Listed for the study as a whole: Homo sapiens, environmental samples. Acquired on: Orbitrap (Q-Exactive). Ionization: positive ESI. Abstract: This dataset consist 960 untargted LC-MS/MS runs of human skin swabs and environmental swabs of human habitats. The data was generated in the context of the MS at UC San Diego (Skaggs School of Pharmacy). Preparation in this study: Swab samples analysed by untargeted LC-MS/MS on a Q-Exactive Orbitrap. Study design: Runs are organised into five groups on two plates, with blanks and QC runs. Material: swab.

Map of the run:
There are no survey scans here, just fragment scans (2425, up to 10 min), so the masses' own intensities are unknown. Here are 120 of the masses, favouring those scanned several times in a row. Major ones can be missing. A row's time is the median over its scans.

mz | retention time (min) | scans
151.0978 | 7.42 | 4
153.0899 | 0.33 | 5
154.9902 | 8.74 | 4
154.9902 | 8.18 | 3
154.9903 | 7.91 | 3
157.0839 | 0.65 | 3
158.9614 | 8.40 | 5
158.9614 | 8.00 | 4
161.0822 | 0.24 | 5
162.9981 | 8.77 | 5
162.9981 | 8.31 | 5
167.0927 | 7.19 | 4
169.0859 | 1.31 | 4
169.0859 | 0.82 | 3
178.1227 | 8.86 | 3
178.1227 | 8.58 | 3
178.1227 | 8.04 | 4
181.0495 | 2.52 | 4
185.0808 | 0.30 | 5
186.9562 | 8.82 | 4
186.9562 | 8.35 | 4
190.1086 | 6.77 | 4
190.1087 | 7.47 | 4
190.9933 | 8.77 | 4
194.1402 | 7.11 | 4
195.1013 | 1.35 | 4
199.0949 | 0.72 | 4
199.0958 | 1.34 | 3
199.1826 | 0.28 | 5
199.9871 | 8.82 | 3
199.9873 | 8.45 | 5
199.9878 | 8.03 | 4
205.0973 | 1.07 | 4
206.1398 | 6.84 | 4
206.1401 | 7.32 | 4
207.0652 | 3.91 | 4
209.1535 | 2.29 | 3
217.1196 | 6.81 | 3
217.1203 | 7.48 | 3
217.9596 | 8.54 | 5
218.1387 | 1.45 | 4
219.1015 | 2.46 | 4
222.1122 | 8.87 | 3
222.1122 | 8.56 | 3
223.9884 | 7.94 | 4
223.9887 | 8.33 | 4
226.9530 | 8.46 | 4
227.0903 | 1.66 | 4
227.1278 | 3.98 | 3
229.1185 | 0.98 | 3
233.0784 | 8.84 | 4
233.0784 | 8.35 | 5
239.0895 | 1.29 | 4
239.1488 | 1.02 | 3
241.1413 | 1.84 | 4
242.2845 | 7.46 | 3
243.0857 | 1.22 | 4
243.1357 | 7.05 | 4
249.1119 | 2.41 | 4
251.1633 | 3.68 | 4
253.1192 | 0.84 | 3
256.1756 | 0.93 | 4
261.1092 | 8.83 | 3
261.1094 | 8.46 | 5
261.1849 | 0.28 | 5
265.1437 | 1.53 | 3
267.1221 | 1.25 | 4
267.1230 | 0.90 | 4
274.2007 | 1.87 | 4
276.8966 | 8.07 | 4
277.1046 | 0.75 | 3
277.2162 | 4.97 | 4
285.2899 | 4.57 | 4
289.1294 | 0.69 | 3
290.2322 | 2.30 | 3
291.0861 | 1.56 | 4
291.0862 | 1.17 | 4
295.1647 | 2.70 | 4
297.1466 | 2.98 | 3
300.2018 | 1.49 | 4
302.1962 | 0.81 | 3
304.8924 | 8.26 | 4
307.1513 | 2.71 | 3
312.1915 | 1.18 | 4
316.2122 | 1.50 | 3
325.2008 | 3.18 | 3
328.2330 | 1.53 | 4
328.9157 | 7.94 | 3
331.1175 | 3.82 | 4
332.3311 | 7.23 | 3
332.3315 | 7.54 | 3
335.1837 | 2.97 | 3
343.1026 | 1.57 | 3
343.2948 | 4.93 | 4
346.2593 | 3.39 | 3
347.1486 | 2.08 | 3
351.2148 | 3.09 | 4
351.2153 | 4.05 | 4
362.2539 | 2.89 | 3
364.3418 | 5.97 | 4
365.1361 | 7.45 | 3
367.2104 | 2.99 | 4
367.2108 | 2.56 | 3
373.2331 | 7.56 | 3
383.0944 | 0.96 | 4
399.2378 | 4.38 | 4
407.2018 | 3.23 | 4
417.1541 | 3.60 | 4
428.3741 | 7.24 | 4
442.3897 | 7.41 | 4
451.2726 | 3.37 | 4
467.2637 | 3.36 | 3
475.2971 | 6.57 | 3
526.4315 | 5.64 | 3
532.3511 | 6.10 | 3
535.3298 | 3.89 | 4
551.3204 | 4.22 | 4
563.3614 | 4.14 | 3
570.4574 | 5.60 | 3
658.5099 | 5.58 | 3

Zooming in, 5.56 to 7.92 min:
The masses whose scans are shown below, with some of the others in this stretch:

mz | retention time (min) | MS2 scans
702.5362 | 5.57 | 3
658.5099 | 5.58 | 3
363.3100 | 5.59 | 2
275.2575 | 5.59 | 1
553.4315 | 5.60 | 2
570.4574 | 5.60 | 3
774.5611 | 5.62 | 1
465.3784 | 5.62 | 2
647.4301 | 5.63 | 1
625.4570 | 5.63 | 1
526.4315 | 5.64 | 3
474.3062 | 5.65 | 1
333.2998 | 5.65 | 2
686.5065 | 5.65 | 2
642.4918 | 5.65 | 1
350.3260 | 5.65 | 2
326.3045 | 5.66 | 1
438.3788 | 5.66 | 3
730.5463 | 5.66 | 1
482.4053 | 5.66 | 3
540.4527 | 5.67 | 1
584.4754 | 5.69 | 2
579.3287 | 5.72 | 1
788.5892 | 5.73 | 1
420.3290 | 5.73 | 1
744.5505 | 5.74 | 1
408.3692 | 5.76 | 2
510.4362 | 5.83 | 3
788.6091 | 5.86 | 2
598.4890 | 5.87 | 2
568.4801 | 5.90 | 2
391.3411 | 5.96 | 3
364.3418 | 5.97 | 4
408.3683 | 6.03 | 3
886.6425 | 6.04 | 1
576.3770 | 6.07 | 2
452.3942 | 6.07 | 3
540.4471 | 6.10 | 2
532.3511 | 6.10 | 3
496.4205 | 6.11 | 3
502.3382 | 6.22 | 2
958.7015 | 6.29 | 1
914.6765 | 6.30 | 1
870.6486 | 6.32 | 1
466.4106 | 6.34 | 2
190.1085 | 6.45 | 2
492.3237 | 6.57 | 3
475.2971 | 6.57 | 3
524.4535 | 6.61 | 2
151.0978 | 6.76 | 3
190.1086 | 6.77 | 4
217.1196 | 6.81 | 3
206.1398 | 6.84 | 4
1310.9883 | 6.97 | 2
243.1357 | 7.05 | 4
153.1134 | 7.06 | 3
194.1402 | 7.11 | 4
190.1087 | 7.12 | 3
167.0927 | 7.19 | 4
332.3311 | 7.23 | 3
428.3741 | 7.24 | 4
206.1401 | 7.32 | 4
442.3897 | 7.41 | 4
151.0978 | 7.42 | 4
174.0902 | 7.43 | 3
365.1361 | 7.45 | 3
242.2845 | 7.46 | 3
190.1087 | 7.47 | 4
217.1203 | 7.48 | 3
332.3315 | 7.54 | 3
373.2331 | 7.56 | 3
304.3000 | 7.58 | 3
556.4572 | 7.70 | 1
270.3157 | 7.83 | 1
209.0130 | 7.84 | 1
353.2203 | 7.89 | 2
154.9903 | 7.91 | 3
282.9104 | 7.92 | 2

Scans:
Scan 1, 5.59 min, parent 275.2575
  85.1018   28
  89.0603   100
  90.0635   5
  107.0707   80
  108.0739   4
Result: Likely 2-(2-dodecoxyethoxy)ethanol, CCCCCCCCCCCCOCCOCCO or a close isomer (C16H34O3, [M+H]+).
Fragment ions:
- 107.0707 = C4H11O3+ loss of C12H24
- 85.1018 = C6H13+ loss of C10H22O3

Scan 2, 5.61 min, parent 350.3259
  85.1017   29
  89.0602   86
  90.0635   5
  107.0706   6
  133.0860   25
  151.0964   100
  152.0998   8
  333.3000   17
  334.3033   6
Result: Tentatively 2-[2-(2-tridecoxyethoxy)ethoxy]ethanol, CCCCCCCCCCCCCOCCOCCOCCO or a related isomer (C19H40O4, [M+NH4]+). Likely class: Organooxygen compounds.
Fragment ions:
- 333.3000 = C19H41O4+ loss of NH3
- 151.0964 = C6H15O4+ loss of C13H29N
- 107.0706 = C4H11O3+
- 85.1017 = C6H13+

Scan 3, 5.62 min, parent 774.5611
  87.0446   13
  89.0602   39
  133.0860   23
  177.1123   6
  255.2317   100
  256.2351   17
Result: Likely CCCCCCCCCCCCCC(=O)OCCOCCOCCOCCOCCOCCOCCOCCOCCOCCOCCOCCO or a close isomer (C38H76O14, [M+NH4]+).
Fragment ions:
- 255.2317 = C16H31O2+
- 177.1123 = C8H17O4+
- 133.0860 = C6H13O3+
- 89.0602 = C4H9O2+
- 87.0446 = C4H7O2+

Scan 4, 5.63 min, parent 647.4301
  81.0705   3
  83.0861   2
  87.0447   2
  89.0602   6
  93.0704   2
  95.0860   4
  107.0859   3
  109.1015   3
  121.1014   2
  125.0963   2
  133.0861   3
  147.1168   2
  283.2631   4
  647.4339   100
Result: Fragments with one fitting formula: 147.1168 C11H15+, 133.0861 C6H13O3+, 121.1014 C9H13+, 109.1015 C8H13+, 107.0859 C8H11+, 95.0860 C7H11+, 93.0704 C7H9+, 89.0602 C4H9O2+, 87.0447 C4H7O2+, 83.0861 C6H11+, 81.0705 C6H9+. Possible markers: 133.0861 (polyethylene glycol unit), 89.0602 (polyethylene glycol unit).

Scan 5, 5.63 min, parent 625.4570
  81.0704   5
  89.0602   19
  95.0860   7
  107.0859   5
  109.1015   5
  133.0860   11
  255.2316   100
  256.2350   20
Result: Fragments with one fitting formula: 133.0860 C6H13O3+, 95.0860 C7H11+, 89.0602 C4H9O2+. Possible markers: 89.0602 (polyethylene glycol unit).

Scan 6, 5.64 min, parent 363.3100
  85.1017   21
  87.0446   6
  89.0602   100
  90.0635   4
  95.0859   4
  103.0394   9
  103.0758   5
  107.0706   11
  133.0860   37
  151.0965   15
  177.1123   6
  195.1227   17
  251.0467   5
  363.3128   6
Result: Tentatively 3,6,9,12-Tetraoxatetracosan-1-ol, CCCCCCCCCCCCOCCOCCOCCOCCO or a related isomer (C20H42O5, [M+H]+).
Possible structures for C20H42O5 [M+H]+ (probability):
- 3,6,9,12-Tetraoxatetracosan-1-ol, CCCCCCCCCCCCOCCOCCOCCOCCO: 0.30
- 2-[2-[2-[2-(3-methylundecoxy)ethoxy]ethoxy]ethoxy]ethanol, CCCCCCCCC(C)CCOCCOCCOCCOCCO: 0.03
- none of these: 0.67
Fragment ions:
- 363.3128 = C20H43O5+ (precursor)
- 195.1227 = C8H19O5+ loss of C12H24
- 151.0965 = C6H15O4+
- 107.0706 = C4H11O3+
- 103.0758 = C5H11O2+
- 103.0394 = C4H7O3+
- 95.0859 = C7H11+
- 87.0446 = C4H7O2+
- 85.1017 = C6H13+

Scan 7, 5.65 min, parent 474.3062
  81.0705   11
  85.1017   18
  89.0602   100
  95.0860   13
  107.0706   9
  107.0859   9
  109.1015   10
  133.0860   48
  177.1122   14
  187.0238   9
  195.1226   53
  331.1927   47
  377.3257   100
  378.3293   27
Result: Tentatively CCCCCCCCCCCCCOCCOCCOCCOCCOS(=O)(=O)O or a related isomer (C21H44O8S, [M+NH4]+).
Fragment ions:
- 377.3257 = C21H45O5+ loss of H3NO3S
- 195.1226 = C8H19O5+
- 177.1122 = C8H17O4+
- 133.0860 = C6H13O3+
- 109.1015 = C8H13+
- 107.0859 = C8H11+
- 107.0706 = C4H11O3+
- 95.0860 = C7H11+
- 89.0602 = C4H9O2+
- 85.1017 = C6H13+
- 81.0705 = C6H9+

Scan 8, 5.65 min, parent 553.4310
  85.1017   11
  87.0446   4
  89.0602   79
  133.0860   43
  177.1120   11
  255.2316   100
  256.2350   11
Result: Ion C29H61O9+, likely [M+H]+ of C29H60O9; structure open.
Possible structures for C29H60O9 [M+H]+ (probability):
- CCCCCCCCCCCCCOCCOCCOCCOCCOCCOCCOCCOCCO: 0.28
- none of these: 0.72
Fragment ions:
- 255.2316 = C16H31O2+
- 177.1120 = C8H17O4+
- 133.0860 = C6H13O3+
- 89.0602 = C4H9O2+
- 87.0446 = C4H7O2+
- 85.1017 = C6H13+

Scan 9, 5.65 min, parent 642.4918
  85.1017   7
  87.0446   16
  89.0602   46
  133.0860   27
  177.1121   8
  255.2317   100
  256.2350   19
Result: Fragments with one fitting formula: 133.0860 C6H13O3+, 89.0602 C4H9O2+, 87.0446 C4H7O2+, 85.1017 C6H13+. Possible markers: 133.0860 (polyethylene glycol unit), 89.0602 (polyethylene glycol unit). Candidate ion formulas, none certain: C36H68NO8+, score 0.18.

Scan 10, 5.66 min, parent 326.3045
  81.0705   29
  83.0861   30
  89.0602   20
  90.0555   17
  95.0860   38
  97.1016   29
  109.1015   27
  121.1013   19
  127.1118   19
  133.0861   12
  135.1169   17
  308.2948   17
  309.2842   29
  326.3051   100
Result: Tentatively the lipid NAE 18:1 (C20H39NO2, [M+H]+).
Fragment ions:
- 326.3051 = C20H40NO2+ (precursor)
- 308.2948 = C20H38NO+ loss of H2O
- 135.1169 = C10H15+
- 127.1118 = C8H15O+ loss of C12H25NO
- 121.1013 = C9H13+
- 109.1015 = C8H13+
- 97.1016 = C7H13+
- 95.0860 = C7H11+
- 90.0555 = C3H8NO2+
- 83.0861 = C6H11+
- 81.0705 = C6H9+

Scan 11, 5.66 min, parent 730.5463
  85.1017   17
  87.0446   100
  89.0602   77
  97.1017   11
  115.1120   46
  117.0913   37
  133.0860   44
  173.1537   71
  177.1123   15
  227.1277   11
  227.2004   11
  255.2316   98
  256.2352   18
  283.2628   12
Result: Candidate ion formulas, none certain: C40H76NO10+, score 0.79. Assuming C40H76NO10+: fragments: 283.2628 C18H35O2+, 255.2316 C16H31O2+, 227.2004 C14H27O2+, 227.1277 C12H19O4+, 173.1537 C10H21O2+, 117.0913 C6H13O2+, 115.1120 C7H15O+, 97.1017 C7H13+, 87.0446 C4H7O2+, 85.1017 C6H13+.

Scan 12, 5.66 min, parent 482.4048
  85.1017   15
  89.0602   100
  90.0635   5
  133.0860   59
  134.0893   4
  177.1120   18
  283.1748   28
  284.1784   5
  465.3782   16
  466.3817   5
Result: Ion C25H56NO7+, likely [M+NH4]+ of C25H52O7; structure open. Likely class: Organooxygen compounds.
Possible structures for C25H52O7 [M+NH4]+ (probability):
- CCCCCCCCCCCCCOCCOCCOCCOCCOCCOCCO: 0.27
- CCCCCCCCCCCC(C)OCCOCCOCCOCCOCCOCCO (in silico): 0.08
- none of these: 0.65
Fragment ions:
- 465.3782 = C25H53O7+ loss of NH3
- 283.1748 = C12H27O7+ loss of C13H29N
- 85.1017 = C6H13+

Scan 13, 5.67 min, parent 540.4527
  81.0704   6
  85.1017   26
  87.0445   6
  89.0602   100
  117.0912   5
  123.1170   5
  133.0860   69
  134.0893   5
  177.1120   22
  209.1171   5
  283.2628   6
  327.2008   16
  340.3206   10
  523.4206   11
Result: Fragments with one fitting formula: 133.0860 C6H13O3+, 123.1170 C9H15+, 117.0912 C6H13O2+, 89.0602 C4H9O2+, 87.0445 C4H7O2+, 85.1017 C6H13+, 81.0704 C6H9+. Possible markers: 133.0860 (polyethylene glycol unit), 89.0602 (polyethylene glycol unit).

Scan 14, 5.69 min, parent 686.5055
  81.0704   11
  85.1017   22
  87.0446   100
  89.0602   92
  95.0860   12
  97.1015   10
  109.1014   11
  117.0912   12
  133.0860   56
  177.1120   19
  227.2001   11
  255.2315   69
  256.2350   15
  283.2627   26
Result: Tentatively CCCCCCCCCCCCCC(=O)OCCOCCOCCOCCOCCOCCOCCOCCOCCOCCO or a related isomer (C34H68O12, [M+NH4]+).
Fragment ions:
- 283.2627 = C18H35O2+
- 255.2315 = C16H31O2+
- 227.2001 = C14H27O2+
- 177.1120 = C8H17O4+
- 133.0860 = C6H13O3+
- 117.0912 = C6H13O2+
- 109.1014 = C8H13+
- 97.1015 = C7H13+
- 95.0860 = C7H11+
- 89.0602 = C4H9O2+
- 87.0446 = C4H7O2+
- 85.1017 = C6H13+
- 81.0704 = C6H9+

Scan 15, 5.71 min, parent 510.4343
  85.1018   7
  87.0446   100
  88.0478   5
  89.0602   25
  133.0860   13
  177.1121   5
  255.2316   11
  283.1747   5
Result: Best ion formula, uncertain: C27H60NO7+. This scan alone may not settle the call.
Fragment ions:
- 283.1747 = C12H27O7+
- 255.2316 = C16H31O2+
- 87.0446 = C4H7O2+
- 85.1018 = C6H13+

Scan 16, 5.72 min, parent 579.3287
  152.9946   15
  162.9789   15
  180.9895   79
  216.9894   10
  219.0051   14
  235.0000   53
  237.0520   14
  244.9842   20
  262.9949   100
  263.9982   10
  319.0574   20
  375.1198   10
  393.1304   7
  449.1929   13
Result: Ion C28H52O10P+, likely [M+H]+ of C28H51O10P; structure open.
Possible structures for C28H51O10P [M+H]+ (probability):
- CCCCOC(=O)CC(C(=O)OCCCC)P(=O)(OCCCC)C(CC(=O)OCCCC)C(=O)OCCCC (in silico): 0.18
- none of these: 0.82
Fragment ions:
- 449.1929 = C20H34O9P+ loss of C8H18O
- 393.1304 = C16H26O9P+ loss of C12H26O
- 262.9949 = C8H8O8P+
- 244.9842 = C8H6O7P+
- 237.0520 = C8H14O6P+
- 235.0000 = C7H8O7P+
- 219.0051 = C7H8O6P+
- 216.9894 = C7H6O6P+
- 180.9895 = C4H6O6P+
- 162.9789 = C4H4O5P+
- 152.9946 = C3H6O5P+

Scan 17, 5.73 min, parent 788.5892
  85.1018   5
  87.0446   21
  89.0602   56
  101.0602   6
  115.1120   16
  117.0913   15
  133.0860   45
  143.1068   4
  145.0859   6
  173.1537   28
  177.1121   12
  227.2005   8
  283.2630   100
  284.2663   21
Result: Fragments with one fitting formula: 173.1537 C10H21O2+, 145.0859 C7H13O3+, 133.0860 C6H13O3+, 117.0913 C6H13O2+, 115.1120 C7H15O+, 101.0602 C5H9O2+, 89.0602 C4H9O2+, 87.0446 C4H7O2+. Possible markers: 133.0860 (polyethylene glycol unit), 89.0602 (polyethylene glycol unit).

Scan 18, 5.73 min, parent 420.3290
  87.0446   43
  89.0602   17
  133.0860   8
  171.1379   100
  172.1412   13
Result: Fragments with one fitting formula: 133.0860 C6H13O3+, 89.0602 C4H9O2+, 87.0446 C4H7O2+. Possible markers: 89.0602 (polyethylene glycol unit).

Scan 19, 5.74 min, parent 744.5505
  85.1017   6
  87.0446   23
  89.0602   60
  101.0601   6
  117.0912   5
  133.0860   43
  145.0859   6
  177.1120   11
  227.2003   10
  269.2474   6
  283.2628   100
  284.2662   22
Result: Fragments with one fitting formula: 145.0859 C7H13O3+, 133.0860 C6H13O3+, 101.0601 C5H9O2+, 89.0602 C4H9O2+, 87.0446 C4H7O2+, 85.1017 C6H13+. Possible markers: 133.0860 (polyethylene glycol unit), 89.0602 (polyethylene glycol unit).

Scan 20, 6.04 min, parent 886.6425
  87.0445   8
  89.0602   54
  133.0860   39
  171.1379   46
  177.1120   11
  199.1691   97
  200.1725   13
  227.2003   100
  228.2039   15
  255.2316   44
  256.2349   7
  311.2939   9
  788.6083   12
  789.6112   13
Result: Fragments with one fitting formula: 133.0860 C6H13O3+, 89.0602 C4H9O2+, 87.0445 C4H7O2+. Possible markers: 133.0860 (polyethylene glycol unit), 89.0602 (polyethylene glycol unit).

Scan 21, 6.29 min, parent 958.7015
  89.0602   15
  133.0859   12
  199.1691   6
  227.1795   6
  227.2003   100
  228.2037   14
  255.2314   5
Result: Fragments with one fitting formula: 133.0859 C6H13O3+, 89.0602 C4H9O2+.

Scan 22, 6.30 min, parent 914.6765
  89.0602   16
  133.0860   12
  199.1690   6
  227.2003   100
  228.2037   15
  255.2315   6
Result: Fragments with one fitting formula: 133.0860 C6H13O3+, 89.0602 C4H9O2+. Possible markers: 89.0602 (polyethylene glycol unit).

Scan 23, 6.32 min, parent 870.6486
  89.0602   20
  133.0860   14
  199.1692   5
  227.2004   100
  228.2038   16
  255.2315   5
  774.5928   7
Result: Fragments with one fitting formula: 133.0860 C6H13O3+, 89.0602 C4H9O2+. Possible markers: 89.0602 (polyethylene glycol unit).

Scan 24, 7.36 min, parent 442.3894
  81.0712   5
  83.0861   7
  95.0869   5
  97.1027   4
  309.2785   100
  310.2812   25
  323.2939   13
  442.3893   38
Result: Candidate ion formulas, none certain: C26H52NO4+, score 0.75. If right, neutral C26H51NO4, [M+H]+. Assuming C26H52NO4+: fragment formulas: 323.2939 C21H39O2+, 309.2785 C20H37O2+, 83.0861 C6H11+.

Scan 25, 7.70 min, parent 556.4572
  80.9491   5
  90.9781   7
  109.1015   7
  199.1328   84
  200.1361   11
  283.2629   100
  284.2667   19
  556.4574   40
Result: Candidate ion formulas, none certain: C32H62NO6+, score 0.86. Assuming C32H62NO6+: fragments: 283.2629 C18H35O2+, 199.1328 C11H19O3+, 109.1015 C8H13+.

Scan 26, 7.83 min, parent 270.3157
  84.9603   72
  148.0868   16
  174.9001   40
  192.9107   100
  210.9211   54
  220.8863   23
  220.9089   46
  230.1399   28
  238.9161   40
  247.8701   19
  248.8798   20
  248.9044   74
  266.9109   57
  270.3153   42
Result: Best ion formula, uncertain: C18H40N+. This scan alone may not settle the call. Some main peaks are unassigned, so the spectrum may be mixed.

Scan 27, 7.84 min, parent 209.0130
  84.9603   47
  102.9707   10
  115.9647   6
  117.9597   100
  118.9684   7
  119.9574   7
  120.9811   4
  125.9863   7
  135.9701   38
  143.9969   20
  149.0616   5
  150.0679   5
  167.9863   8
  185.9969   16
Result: Likely inorganic or metal-containing ion.

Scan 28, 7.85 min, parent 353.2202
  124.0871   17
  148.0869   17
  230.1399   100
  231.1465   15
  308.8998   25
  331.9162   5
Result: Reads as magnesium adduct ion (MgC13H35N3O4S+).

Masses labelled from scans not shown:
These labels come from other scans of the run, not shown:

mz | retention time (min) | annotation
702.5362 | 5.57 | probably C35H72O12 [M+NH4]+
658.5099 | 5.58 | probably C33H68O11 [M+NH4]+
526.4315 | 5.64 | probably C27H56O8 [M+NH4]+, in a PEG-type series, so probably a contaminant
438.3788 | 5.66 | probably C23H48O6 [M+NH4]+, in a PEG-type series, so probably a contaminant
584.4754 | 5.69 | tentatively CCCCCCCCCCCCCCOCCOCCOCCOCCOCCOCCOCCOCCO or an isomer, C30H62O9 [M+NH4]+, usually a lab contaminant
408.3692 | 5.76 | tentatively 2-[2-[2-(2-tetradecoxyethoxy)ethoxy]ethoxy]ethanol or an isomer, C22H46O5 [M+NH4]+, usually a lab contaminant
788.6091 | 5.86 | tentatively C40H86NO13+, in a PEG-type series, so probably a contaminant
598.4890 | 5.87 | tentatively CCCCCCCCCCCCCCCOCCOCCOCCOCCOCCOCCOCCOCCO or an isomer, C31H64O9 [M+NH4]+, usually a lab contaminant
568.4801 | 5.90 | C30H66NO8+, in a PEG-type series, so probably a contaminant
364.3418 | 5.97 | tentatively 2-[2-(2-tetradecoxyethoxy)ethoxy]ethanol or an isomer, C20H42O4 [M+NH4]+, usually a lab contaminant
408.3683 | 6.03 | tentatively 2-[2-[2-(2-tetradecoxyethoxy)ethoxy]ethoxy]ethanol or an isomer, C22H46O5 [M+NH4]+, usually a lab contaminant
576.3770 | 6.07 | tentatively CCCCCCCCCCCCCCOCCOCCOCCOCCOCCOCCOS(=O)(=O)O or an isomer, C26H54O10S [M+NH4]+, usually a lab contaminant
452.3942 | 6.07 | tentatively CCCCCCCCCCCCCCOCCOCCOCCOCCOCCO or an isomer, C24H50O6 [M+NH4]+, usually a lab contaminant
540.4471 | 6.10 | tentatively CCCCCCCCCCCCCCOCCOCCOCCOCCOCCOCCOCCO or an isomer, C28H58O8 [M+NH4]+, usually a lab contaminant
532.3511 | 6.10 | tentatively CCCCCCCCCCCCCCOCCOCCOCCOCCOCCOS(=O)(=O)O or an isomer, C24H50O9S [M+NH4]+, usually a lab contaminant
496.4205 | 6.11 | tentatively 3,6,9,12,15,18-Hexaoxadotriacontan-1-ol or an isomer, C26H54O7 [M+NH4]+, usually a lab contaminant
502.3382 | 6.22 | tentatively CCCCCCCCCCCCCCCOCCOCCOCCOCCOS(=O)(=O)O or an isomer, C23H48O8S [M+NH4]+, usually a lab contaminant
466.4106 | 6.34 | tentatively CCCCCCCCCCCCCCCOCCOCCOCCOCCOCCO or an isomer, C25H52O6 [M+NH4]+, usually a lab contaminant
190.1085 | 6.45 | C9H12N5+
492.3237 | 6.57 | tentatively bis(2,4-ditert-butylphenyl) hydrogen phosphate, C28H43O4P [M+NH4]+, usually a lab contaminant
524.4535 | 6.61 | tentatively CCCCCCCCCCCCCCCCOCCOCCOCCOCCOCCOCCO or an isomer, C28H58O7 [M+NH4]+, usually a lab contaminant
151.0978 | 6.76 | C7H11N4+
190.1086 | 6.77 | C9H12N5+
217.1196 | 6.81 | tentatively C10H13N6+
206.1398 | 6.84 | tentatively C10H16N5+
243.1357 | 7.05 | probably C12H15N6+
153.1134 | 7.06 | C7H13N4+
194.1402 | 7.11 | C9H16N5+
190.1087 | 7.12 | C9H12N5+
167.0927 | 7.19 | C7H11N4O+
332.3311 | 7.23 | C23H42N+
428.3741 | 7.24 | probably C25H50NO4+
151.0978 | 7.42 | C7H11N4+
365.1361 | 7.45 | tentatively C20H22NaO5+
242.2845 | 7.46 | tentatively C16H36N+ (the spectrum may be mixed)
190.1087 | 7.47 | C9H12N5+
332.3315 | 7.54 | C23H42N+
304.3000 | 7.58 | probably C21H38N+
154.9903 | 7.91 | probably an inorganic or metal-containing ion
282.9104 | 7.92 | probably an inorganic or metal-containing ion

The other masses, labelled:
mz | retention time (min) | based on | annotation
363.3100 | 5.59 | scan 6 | tentatively 3,6,9,12-Tetraoxatetracosan-1-ol or an isomer, C20H42O5 [M+H]+, usually a lab contaminant
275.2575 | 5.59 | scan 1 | likely 2-(2-dodecoxyethoxy)ethanol or an isomer, C16H34O3 [M+H]+, usually a lab contaminant
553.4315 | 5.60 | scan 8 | probably C29H60O9 [M+H]+, in a PEG-type series, so probably a contaminant
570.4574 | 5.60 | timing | probably [M+NH4]+ of the molecule that gives 553.4315 (C29H60O9), in a PEG-type series, so probably a contaminant
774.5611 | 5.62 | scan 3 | likely CCCCCCCCCCCCCC(=O)OCCOCCOCCOCCOCCOCCOCCOCCOCCOCCOCCOCCO or an isomer, C38H76O14 [M+NH4]+, usually a lab contaminant
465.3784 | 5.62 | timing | probably [M+H]+ of the molecule that gives 482.4053 (C25H52O7), in a PEG-type series, so probably a contaminant
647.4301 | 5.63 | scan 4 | unknown
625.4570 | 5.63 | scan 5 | unknown
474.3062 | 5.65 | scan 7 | tentatively CCCCCCCCCCCCCOCCOCCOCCOCCOS(=O)(=O)O or an isomer, C21H44O8S [M+NH4]+, usually a lab contaminant
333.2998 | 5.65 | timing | probably [M+H]+ of the molecule that gives 350.3260 (tentatively 2-[2-(2-tridecoxyethoxy)ethoxy]ethanol or an isomer), usually a lab contaminant
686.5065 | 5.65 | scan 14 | tentatively CCCCCCCCCCCCCC(=O)OCCOCCOCCOCCOCCOCCOCCOCCOCCOCCO or an isomer, C34H68O12 [M+NH4]+, usually a lab contaminant
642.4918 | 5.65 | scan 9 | unknown
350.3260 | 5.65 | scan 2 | tentatively 2-[2-(2-tridecoxyethoxy)ethoxy]ethanol or an isomer, C19H40O4 [M+NH4]+, usually a lab contaminant
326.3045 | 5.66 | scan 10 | tentatively NAE 18:1, C20H39NO2 [M+H]+
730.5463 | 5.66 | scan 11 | unknown
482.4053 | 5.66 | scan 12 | probably C25H52O7 [M+NH4]+, in a PEG-type series, so probably a contaminant
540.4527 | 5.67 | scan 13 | unknown
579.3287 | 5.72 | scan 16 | probably C28H51O10P [M+H]+
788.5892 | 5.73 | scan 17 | unknown
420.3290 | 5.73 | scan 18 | unknown
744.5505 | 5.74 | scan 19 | unknown
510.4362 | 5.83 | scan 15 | tentatively C27H60NO7+, in a PEG-type series, so probably a contaminant
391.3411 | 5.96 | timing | probably [M+H]+ of the molecule that gives 408.3683 (C22H46O5), usually a lab contaminant
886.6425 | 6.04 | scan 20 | unknown
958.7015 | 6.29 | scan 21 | unknown
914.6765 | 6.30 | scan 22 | unknown
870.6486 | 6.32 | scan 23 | unknown
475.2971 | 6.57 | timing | probably [M+H]+ of the molecule that gives 492.3237 (C28H43O4P), usually a lab contaminant
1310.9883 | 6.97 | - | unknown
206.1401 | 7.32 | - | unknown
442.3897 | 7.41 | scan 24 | unknown
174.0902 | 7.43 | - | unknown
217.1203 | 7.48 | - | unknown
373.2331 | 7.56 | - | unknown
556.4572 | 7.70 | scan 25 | unknown
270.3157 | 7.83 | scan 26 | tentatively C18H40N+ (the spectrum may be mixed)
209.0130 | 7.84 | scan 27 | probably an inorganic or metal-containing ion
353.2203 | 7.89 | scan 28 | probably a magnesium adduct ion

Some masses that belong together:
- At 5.60 min, 2 masses probably come from one molecule, C29H60O9, in a PEG-type series, so probably a contaminant: 553.4315 [M+H]+ and 570.4574 [M+NH4]+.
- At 5.65 min, 2 masses probably come from one molecule, tentatively 2-[2-(2-tridecoxyethoxy)ethoxy]ethanol or an isomer (C19H40O4), usually a lab contaminant: 350.3260 [M+NH4]+ and 333.2998 [M+H]+.
- At 5.66 min, 2 masses probably come from one molecule, C25H52O7, in a PEG-type series, so probably a contaminant: 482.4053 [M+NH4]+ and 465.3784 [M+H]+.
- At 6.03 min, 2 masses probably come from one molecule, tentatively 2-[2-[2-(2-tetradecoxyethoxy)ethoxy]ethoxy]ethanol or an isomer (C22H46O5), usually a lab contaminant: 408.3683 [M+NH4]+ and 391.3411 [M+H]+.
- At 6.57 min, 2 masses probably come from one molecule, tentatively bis(2,4-ditert-butylphenyl) hydrogen phosphate (C28H43O4P), usually a lab contaminant: 492.3237 [M+NH4]+ and 475.2971 [M+H]+.